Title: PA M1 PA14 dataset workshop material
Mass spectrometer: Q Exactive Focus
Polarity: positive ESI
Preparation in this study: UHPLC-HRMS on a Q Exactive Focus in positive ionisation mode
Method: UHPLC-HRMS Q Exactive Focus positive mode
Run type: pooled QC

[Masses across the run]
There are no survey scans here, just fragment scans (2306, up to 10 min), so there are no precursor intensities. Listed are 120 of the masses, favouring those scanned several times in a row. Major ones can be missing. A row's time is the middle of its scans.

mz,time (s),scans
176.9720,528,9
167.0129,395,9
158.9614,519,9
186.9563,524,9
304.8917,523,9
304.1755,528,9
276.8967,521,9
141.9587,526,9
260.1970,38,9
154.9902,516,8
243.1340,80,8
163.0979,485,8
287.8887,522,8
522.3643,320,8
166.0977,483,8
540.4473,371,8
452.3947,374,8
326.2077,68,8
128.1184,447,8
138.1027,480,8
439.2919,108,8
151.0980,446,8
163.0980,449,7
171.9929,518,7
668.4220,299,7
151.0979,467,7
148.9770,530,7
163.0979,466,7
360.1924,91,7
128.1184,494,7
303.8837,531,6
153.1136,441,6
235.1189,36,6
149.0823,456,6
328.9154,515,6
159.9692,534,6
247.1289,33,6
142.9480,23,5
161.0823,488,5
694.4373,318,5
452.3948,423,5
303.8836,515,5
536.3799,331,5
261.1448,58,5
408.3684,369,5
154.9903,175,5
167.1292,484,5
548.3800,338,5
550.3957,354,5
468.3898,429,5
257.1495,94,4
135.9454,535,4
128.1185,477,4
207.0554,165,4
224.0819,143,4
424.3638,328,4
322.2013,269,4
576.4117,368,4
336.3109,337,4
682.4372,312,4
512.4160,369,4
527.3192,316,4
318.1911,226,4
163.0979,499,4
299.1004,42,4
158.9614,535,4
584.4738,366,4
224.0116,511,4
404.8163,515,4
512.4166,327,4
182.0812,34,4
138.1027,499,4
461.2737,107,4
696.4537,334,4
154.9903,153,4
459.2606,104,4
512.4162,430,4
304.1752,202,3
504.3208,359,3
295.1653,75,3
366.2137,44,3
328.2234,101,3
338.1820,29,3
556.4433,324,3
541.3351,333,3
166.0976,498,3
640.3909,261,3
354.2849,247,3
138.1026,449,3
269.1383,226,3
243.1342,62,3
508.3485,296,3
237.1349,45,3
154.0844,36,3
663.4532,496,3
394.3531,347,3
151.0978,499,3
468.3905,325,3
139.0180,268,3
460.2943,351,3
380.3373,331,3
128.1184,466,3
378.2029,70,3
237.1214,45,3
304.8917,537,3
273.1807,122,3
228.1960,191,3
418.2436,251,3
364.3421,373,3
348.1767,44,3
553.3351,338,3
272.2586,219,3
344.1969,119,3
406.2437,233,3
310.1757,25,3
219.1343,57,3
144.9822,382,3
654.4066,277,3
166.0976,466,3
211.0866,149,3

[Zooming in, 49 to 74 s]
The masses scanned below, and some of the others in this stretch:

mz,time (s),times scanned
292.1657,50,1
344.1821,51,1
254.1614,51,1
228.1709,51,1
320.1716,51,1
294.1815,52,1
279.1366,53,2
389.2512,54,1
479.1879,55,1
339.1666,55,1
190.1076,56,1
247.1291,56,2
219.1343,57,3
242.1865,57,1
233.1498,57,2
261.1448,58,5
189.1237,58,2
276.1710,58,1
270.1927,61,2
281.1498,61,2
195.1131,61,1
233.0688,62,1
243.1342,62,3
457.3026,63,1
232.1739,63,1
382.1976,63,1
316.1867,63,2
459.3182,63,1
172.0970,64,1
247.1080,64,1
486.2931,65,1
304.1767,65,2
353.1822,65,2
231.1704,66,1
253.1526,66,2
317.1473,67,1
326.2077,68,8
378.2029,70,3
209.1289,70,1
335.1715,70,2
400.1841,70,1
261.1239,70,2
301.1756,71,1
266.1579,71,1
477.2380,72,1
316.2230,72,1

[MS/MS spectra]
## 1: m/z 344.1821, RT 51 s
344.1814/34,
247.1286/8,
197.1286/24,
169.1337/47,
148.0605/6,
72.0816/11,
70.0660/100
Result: Likely Pro-Val-Glu, CC(C)C(NC(=O)C1CCCN1)C(=O)NC(CCC(=O)O)C(=O)O or a close isomer (C15H25N3O6, [M+H]+).
Peak assignments:
- 344.1814 C15H26N3O6+ precursor
- 247.1286 C10H19N2O5+ loss of C5H7NO
- 197.1286 C10H17N2O2+
- 169.1337 C9H17N2O+
- 148.0605 C5H10NO4+
- 72.0816 C4H10N+
- 70.0660 C4H8N+

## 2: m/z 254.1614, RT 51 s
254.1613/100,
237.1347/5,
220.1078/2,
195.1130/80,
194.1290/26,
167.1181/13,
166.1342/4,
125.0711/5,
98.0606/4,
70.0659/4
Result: Tentatively Verpacamide A, NC(N)=NCCCC1NC(=O)C2CCCN2C1=O or a related isomer (C11H19N5O2, [M+H]+). Likely class: Carboxylic acids and derivatives.
Peak assignments:
- 254.1613 C11H20N5O2+ precursor
- 237.1347 C11H17N4O2+ loss of NH3
- 195.1130 C10H15N2O2+ loss of CH5N3
- 194.1290 C10H16N3O+ loss of CH4N2O
- 167.1181 C9H15N2O+ loss of C2H5N3O
- 166.1342 C9H16N3+ loss of C2H4N2O2
- 125.0711 C6H9N2O+
- 98.0606 C5H8NO+
- 70.0659 C4H8N+

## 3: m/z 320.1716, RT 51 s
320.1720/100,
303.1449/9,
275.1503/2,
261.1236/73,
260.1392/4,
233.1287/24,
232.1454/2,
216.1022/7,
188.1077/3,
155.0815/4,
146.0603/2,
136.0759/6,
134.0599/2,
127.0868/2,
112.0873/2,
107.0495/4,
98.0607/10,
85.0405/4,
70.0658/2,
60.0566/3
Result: Likely N=C(N)NCCCC1NC(=O)C(Cc2ccc(O)cc2)NC1=O or a close isomer (C15H21N5O3, [M+H]+). Likely class: Carboxylic acids and derivatives.
Peak assignments:
- 320.1720 C15H22N5O3+ precursor
- 303.1449 C15H19N4O3+ loss of NH3
- 261.1236 C14H17N2O3+ loss of CH5N3
- 260.1392 C14H18N3O2+ loss of CH4N2O
- 233.1287 C13H17N2O2+ loss of C2H5N3O
- 216.1022 C13H14NO2+
- 155.0815 C7H11N2O2+
- 136.0759 C8H10NO+
- 107.0495 C7H7O+
- 98.0607 C5H8NO+
- 85.0405 C3H5N2O+

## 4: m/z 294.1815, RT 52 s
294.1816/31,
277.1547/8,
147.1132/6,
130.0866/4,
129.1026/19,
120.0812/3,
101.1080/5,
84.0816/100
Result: Tentatively Lysylphenylalanine, NCCCCC(N)C(=O)NC(Cc1ccccc1)C(=O)O or a related isomer (C15H23N3O3, [M+H]+).
Peak assignments:
- 294.1816 C15H24N3O3+ precursor
- 277.1547 C15H21N2O3+ loss of NH3
- 147.1132 C6H15N2O2+
- 129.1026 C6H13N2O+
- 101.1080 C5H13N2+
- 84.0816 C5H10N+

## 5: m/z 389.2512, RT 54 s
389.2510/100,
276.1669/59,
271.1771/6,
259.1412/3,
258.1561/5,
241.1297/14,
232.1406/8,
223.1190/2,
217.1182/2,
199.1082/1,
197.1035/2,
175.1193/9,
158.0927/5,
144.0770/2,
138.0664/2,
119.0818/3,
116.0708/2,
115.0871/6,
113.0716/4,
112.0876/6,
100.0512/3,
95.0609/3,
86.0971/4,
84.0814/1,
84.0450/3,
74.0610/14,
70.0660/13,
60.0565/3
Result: Tentatively threonylisoleucylarginine, CCC(C)C(NC(=O)C(N)C(C)O)C(=O)NC(CCCN=C(N)N)C(=O)O or a related isomer (C16H32N6O5, [M+H]+).
Peak assignments:
- 389.2510 C16H33N6O5+ precursor
- 276.1669 C10H22N5O4+
- 271.1771 C12H23N4O3+
- 259.1412 C10H19N4O4+
- 258.1561 C10H20N5O3+
- 241.1297 C10H17N4O3+
- 232.1406 C8H18N5O3+
- 175.1193 C6H15N4O2+
- 158.0927 C6H12N3O2+
- 119.0818 C4H11N2O2+
- 116.0708 C5H10NO2+
- 115.0871 C5H11N2O+
- 113.0716 C5H9N2O+
- 112.0876 C5H10N3+
- 100.0512 C3H6N3O+
- 95.0609 C5H7N2+
- 86.0971 C5H12N+
- 84.0450 C4H6NO+
- 74.0610 C3H8NO+
- 70.0660 C4H8N+

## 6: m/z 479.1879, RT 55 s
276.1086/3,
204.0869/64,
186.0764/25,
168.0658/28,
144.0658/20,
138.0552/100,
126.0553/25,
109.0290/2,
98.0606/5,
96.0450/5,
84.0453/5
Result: Likely (NAG)(NAM)-None, CC(=O)NC1C(OC2C(CO)OC(O)C(NC(C)=O)C2OC(C)C(=O)O)OC(CO)C(O)C1O or a close isomer (C19H32N2O13, [M+H-H2O]+).
Candidates, with the chance of each:
- (NAG)(NAM)-None, CC(=O)NC1C(OC2C(CO)OC(O)C(NC(C)=O)C2OC(C)C(=O)O)OC(CO)C(O)C1O as [M+H-H2O]+, p=0.48
- (NAG)(anNAM)-None, CC(=O)NC1C(OC2C3COC(O3)C(NC(C)=O)C2OC(C)C(=O)O)OC(CO)C(O)C1O as [M+H]+, p=0.07
- beta-MurNAc-(1->4)-GlcpNAc, CC(=O)NC1C(O)OC(CO)C(OC2OC(CO)C(O)C(OC(C)C(=O)O)C2NC(C)=O)C1O as [M+H-H2O]+, p=0.07
- CC(=O)NC1C(OC(=O)C(C)OC2C(O)C(CO)OC(O)C2NC(C)=O)OC(CO)C(O)C1O as [M+H-H2O]+, p=0.03
- something else, p=0.35
Peak assignments:
- 204.0869 C8H14NO5+
- 186.0764 C8H12NO4+
- 168.0658 C8H10NO3+
- 144.0658 C6H10NO3+
- 138.0552 C7H8NO2+
- 126.0553 C6H8NO2+
- 98.0606 C5H8NO+
- 96.0450 C5H6NO+
- 84.0453 C4H6NO+

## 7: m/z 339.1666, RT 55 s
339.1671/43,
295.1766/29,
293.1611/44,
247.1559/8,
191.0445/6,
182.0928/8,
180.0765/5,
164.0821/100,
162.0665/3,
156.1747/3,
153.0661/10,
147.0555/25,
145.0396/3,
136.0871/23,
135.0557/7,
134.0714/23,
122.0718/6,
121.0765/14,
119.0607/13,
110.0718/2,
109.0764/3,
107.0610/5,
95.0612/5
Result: Ion C15H23N4O5+, likely [M+H]+ of C15H22N4O5; structure open.
Peak assignments:
- 339.1671 C15H23N4O5+ precursor
- 295.1766 C14H23N4O3+ loss of CO2
- 293.1611 C14H21N4O3+ loss of CH2O2
- 247.1559 C13H19N4O+ loss of C2H4O4
- 182.0928 C8H12N3O2+
- 180.0765 C8H10N3O2+
- 164.0821 C8H10N3O+
- 153.0661 C7H9N2O2+
- 147.0555 C8H7N2O+
- 136.0871 C7H10N3+
- 135.0557 C7H7N2O+
- 134.0714 C7H8N3+
- 122.0718 C6H8N3+
- 121.0765 C7H9N2+
- 119.0607 C7H7N2+
- 107.0610 C6H7N2+
- 95.0612 C5H7N2+

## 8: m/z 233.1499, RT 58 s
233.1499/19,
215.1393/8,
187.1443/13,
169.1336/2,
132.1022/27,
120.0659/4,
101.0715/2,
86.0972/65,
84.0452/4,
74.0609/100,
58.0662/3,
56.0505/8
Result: Ion C10H21N2O4+, likely [M+H]+ of C10H20N2O4; structure open.
Peak assignments:
- 233.1499 C10H21N2O4+ precursor
- 215.1393 C10H19N2O3+ loss of H2O
- 187.1443 C9H19N2O2+ loss of CH2O2
- 132.1022 C6H14NO2+
- 86.0972 C5H12N+
- 84.0452 C4H6NO+
- 74.0609 C3H8NO+
- 56.0505 C3H6N+

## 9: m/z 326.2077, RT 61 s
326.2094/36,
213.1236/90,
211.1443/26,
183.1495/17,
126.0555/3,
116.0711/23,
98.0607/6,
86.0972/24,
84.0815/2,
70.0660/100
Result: Tentatively Ile-Pro-Pro, CCC(C)C(N)C(=O)N1CCCC1C(=O)N1CCCC1C(=O)O or a related isomer (C16H27N3O4, [M+H]+). Likely class: Polypeptides.
Peak assignments:
- 326.2094 C16H28N3O4+ precursor
- 213.1236 C10H17N2O3+
- 211.1443 C11H19N2O2+
- 183.1495 C10H19N2O+
- 116.0711 C5H10NO2+
- 98.0607 C5H8NO+
- 86.0972 C5H12N+
- 70.0660 C4H8N+

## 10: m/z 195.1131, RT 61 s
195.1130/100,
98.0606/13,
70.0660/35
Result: Tentatively O=C1C2CCCN2C(=O)C2CCCN12 or a related isomer (C10H14N2O2, [M+H]+).
Peak assignments:
- 195.1130 C10H15N2O2+ precursor
- 98.0606 C5H8NO+ loss of C5H7NO
- 70.0660 C4H8N+

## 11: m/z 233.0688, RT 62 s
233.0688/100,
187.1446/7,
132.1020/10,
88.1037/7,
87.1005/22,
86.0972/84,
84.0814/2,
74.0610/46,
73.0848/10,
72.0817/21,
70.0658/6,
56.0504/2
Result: Elutes with scan 10, and the two masses fit one molecule, C10H14N2O2, as [M+H]+ there and [M+K]+ here. Tentatively O=C1C2CCCN2C(=O)C2CCCN12 or a related isomer (C10H14N2O2, [M+K]+). Another ion of the same compound would help confirm this.
Peak assignments:
- 233.0688 C10H14KN2O2+ precursor
- 86.0972 C5H12N+
- 74.0610 C3H8NO+
- 72.0817 C4H10N+
- 70.0658 C4H8N+

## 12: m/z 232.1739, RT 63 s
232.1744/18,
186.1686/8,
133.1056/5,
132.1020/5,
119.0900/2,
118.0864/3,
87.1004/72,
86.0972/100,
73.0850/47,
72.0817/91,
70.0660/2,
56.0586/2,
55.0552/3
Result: Tentatively ValylIsoleucine, CCC(C)C(NC(=O)C(N)C(C)C)C(=O)O or a related isomer (C11H22N2O3, [M+H]+). Likely class: Carboxylic acids and derivatives. The selected precursor is its M+1 isotope peak.

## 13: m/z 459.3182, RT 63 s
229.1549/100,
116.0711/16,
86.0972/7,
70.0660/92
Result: Ion formula probably C22H43N4O6+. The call may need more than this one scan.
Peak assignments:
- 229.1549 C11H21N2O3+
- 116.0711 C5H10NO2+
- 86.0972 C5H12N+
- 70.0660 C4H8N+

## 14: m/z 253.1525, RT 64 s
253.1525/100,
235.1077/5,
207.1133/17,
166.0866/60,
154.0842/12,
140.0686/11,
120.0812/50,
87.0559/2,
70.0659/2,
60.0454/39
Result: Ion C11H22N2NaO3+, likely [M+Na]+ of C11H22N2O3; structure open. Likely class: Carboxylic acids and derivatives.
Peak assignments:
- 253.1525 C11H22N2NaO3+ precursor
- 166.0866 C9H12NO2+
- 154.0842 C6H13NNaO2+ loss of C5H9NO
- 140.0686 C5H11NNaO2+
- 120.0812 C8H10N+
- 60.0454 C2H6NO+

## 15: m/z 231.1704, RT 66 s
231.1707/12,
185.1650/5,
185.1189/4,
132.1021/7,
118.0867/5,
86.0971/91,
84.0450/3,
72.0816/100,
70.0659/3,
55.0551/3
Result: Elutes with scan 14, and together they fit one molecule, C11H22N2O3, as [M+Na]+ there and [M+H]+ here. C11H22N2O3, seen as [M+H]+. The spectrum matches ValylIsoleucine, C(C)C(C)C(NC(=O)C(N)C(C)C)C(=O)O (MSI level 2). Stereochemistry is not determined.
Peak assignments:
- 231.1707 C11H23N2O3+ precursor
- 185.1650 C10H21N2O+ loss of CH2O2
- 132.1021 C6H14NO2+ loss of C5H9NO
- 86.0971 C5H12N+
- 72.0816 C4H10N+
- 70.0659 C4H8N+
- 55.0551 C4H7+

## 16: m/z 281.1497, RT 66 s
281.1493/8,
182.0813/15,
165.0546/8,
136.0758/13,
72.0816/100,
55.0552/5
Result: [M+H]+ of Val-Tyr (C14H20N2O4); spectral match. CC(C)C(N)C(=O)NC(Cc1ccc(O)cc1)C(=O)O Regioisomers cannot be ruled out by MS2.
Peak assignments:
- 281.1493 C14H21N2O4+ precursor
- 182.0813 C9H12NO3+ loss of C5H9NO
- 165.0546 C9H9O3+
- 136.0758 C8H10NO+ tyrosine immonium
- 72.0816 C4H10N+ valine immonium
- 55.0552 C4H7+

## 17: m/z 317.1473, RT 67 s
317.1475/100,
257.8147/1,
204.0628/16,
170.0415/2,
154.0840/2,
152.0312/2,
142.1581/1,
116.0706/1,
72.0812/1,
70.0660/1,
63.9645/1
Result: Ion formula C15H22N2NaO4+; adduct and structure open.
Candidates for C15H22N2O4 [M+Na]+, with the chance of each:
- H-Leu-Tyr-OH, CC(C)CC(N)C(=O)NC(Cc1ccc(O)cc1)C(=O)O, p=0.12
- something else, p=0.88
Peak assignments:
- 317.1475 C15H22N2NaO4+ precursor
- 204.0628 C9H11NNaO3+
- 154.0840 C6H13NNaO2+
- 116.0706 C5H10NO2+
- 72.0812 C4H10N+
- 70.0660 C4H8N+

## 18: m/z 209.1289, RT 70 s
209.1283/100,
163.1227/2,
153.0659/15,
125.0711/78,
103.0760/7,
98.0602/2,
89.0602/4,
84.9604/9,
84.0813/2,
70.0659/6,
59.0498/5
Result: Ion formula C11H17N2O2+; adduct and structure open.
Peak assignments:
- 209.1283 C11H17N2O2+ precursor
- 153.0659 C7H9N2O2+ loss of C4H8
- 125.0711 C6H9N2O+ loss of C5H8O
- 103.0760 C5H11O2+
- 70.0659 C4H8N+
- 59.0498 C3H7O+

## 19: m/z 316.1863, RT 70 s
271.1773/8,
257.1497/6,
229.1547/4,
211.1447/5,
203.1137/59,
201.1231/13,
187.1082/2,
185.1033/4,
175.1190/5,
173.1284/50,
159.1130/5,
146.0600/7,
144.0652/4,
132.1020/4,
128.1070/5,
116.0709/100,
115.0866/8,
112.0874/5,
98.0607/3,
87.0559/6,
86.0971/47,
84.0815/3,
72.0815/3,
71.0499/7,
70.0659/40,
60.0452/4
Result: Ion C14H26N3O5+, likely [M+H]+ of C14H25N3O5; structure open.
Candidates for C14H25N3O5 [M+H]+, with the chance of each:
- Ser-Ile-Pro, CCC(C)C(NC(=O)C(N)CO)C(=O)N1CCCC1C(=O)O, p=0.22
- Ser-Leu-Pro, CC(C)CC(NC(=O)C(N)CO)C(=O)N1CCCC1C(=O)O, p=0.17
- something else, p=0.61
Peak assignments:
- 257.1497 C12H21N2O4+ loss of C2H5NO
- 229.1547 C11H21N2O3+ loss of C3H5NO2
- 211.1447 C11H19N2O2+
- 201.1231 C9H17N2O3+
- 173.1284 C8H17N2O2+
- 159.1130 C7H15N2O2+
- 146.0600 C9H8NO+
- 144.0652 C6H10NO3+
- 132.1020 C6H14NO2+
- 128.1070 C7H14NO+
- 116.0709 C5H10NO2+
- 115.0866 C5H11N2O+
- 112.0874 C5H10N3+
- 87.0559 C3H7N2O+
- 86.0971 C5H12N+
- 71.0499 C4H7O+
- 70.0659 C4H8N+

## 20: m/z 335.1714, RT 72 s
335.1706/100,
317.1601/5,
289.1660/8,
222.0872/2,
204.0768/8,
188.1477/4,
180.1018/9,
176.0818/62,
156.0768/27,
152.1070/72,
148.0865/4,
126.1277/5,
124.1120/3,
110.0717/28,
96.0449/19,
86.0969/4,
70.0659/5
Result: Ion formula C16H23N4O4+; adduct and structure open. Likely class: Carboxylic acids and derivatives.
Peak assignments:
- 335.1706 C16H23N4O4+ precursor
- 289.1660 C15H21N4O2+ loss of CH2O2
- 204.0768 C10H10N3O2+
- 180.1018 C10H14NO2+
- 176.0818 C9H10N3O+
- 156.0768 C6H10N3O2+
- 152.1070 C9H14NO+
- 148.0865 C8H10N3+
- 126.1277 C8H16N+
- 110.0717 C5H8N3+
- 96.0449 C5H6NO+
- 86.0969 C5H12N+
- 70.0659 C4H8N+

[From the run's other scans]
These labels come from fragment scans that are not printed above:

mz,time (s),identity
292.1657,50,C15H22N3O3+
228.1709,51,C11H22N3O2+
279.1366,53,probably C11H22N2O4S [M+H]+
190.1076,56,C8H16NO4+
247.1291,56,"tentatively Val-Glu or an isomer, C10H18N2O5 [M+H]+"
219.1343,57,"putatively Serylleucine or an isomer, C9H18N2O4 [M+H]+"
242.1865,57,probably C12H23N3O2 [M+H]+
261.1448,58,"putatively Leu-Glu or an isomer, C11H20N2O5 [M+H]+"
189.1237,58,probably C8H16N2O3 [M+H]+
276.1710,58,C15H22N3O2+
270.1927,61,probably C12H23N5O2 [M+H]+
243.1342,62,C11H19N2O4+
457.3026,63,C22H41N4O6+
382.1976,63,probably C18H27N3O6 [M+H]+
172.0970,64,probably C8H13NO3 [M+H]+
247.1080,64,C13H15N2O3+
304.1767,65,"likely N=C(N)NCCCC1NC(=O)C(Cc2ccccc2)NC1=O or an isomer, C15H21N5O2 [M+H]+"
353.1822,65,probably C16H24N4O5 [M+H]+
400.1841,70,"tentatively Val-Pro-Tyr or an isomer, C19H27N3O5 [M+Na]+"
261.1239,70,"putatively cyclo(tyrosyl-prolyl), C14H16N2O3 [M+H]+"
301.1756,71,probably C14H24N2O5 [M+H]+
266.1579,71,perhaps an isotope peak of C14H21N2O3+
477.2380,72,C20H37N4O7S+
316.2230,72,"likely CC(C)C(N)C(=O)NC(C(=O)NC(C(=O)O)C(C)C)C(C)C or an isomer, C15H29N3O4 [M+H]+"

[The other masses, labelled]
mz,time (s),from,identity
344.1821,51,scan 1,"likely Pro-Val-Glu or an isomer, C15H25N3O6 [M+H]+"
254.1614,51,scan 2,"tentatively Verpacamide A or an isomer, C11H19N5O2 [M+H]+"
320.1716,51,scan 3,"likely N=C(N)NCCCC1NC(=O)C(Cc2ccc(O)cc2)NC1=O or an isomer, C15H21N5O3 [M+H]+"
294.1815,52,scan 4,"tentatively Lysylphenylalanine or an isomer, C15H23N3O3 [M+H]+"
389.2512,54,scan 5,"tentatively threonylisoleucylarginine or an isomer, C16H32N6O5 [M+H]+"
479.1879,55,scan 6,"likely (NAG)(NAM)-None or an isomer, C19H32N2O13 [M+H-H2O]+"
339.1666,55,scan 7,probably C15H22N4O5 [M+H]+
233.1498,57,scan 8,probably C10H20N2O4 [M+H]+
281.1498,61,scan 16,"putatively Val-Tyr, C14H20N2O4 [M+H]+"
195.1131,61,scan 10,"tentatively O=C1C2CCCN2C(=O)C2CCCN12 or an isomer, C10H14N2O2 [M+H]+"
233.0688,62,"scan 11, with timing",probably [M+K]+ of the molecule that gives 195.1131 (tentatively O=C1C2CCCN2C(=O)C2CCCN12 or an isomer)
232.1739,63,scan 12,perhaps an isotope peak of C11H23N2O3+
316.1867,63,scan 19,probably C14H25N3O5 [M+H]+
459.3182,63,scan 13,tentatively C22H43N4O6+
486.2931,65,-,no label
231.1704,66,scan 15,"putatively ValylIsoleucine or an isomer, C11H22N2O3 [M+H]+"
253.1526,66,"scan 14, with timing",probably [M+Na]+ of the molecule that gives 231.1704 (putatively ValylIsoleucine or an isomer)
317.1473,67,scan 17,C15H22N2NaO4+
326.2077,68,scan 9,"tentatively Ile-Pro-Pro or an isomer, C16H27N3O4 [M+H]+"
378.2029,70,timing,probably [M+H]+ of the molecule that gives 400.1841 (tentatively Val-Pro-Tyr or an isomer)
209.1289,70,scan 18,C11H17N2O2+
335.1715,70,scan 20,C16H23N4O4+

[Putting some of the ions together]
- At 61 s, 2 masses probably come from one molecule, tentatively O=C1C2CCCN2C(=O)C2CCCN12 or an isomer (C10H14N2O2): 195.1131 [M+H]+ and 233.0688 [M+K]+.
- At 66 s, 2 masses probably come from one molecule, putatively ValylIsoleucine or an isomer (C11H22N2O3): 231.1704 [M+H]+ and 253.1526 [M+Na]+.
- At 70 s, 2 masses probably come from one molecule, tentatively Val-Pro-Tyr or an isomer (C19H27N3O5): 400.1841 [M+Na]+ and 378.2029 [M+H]+.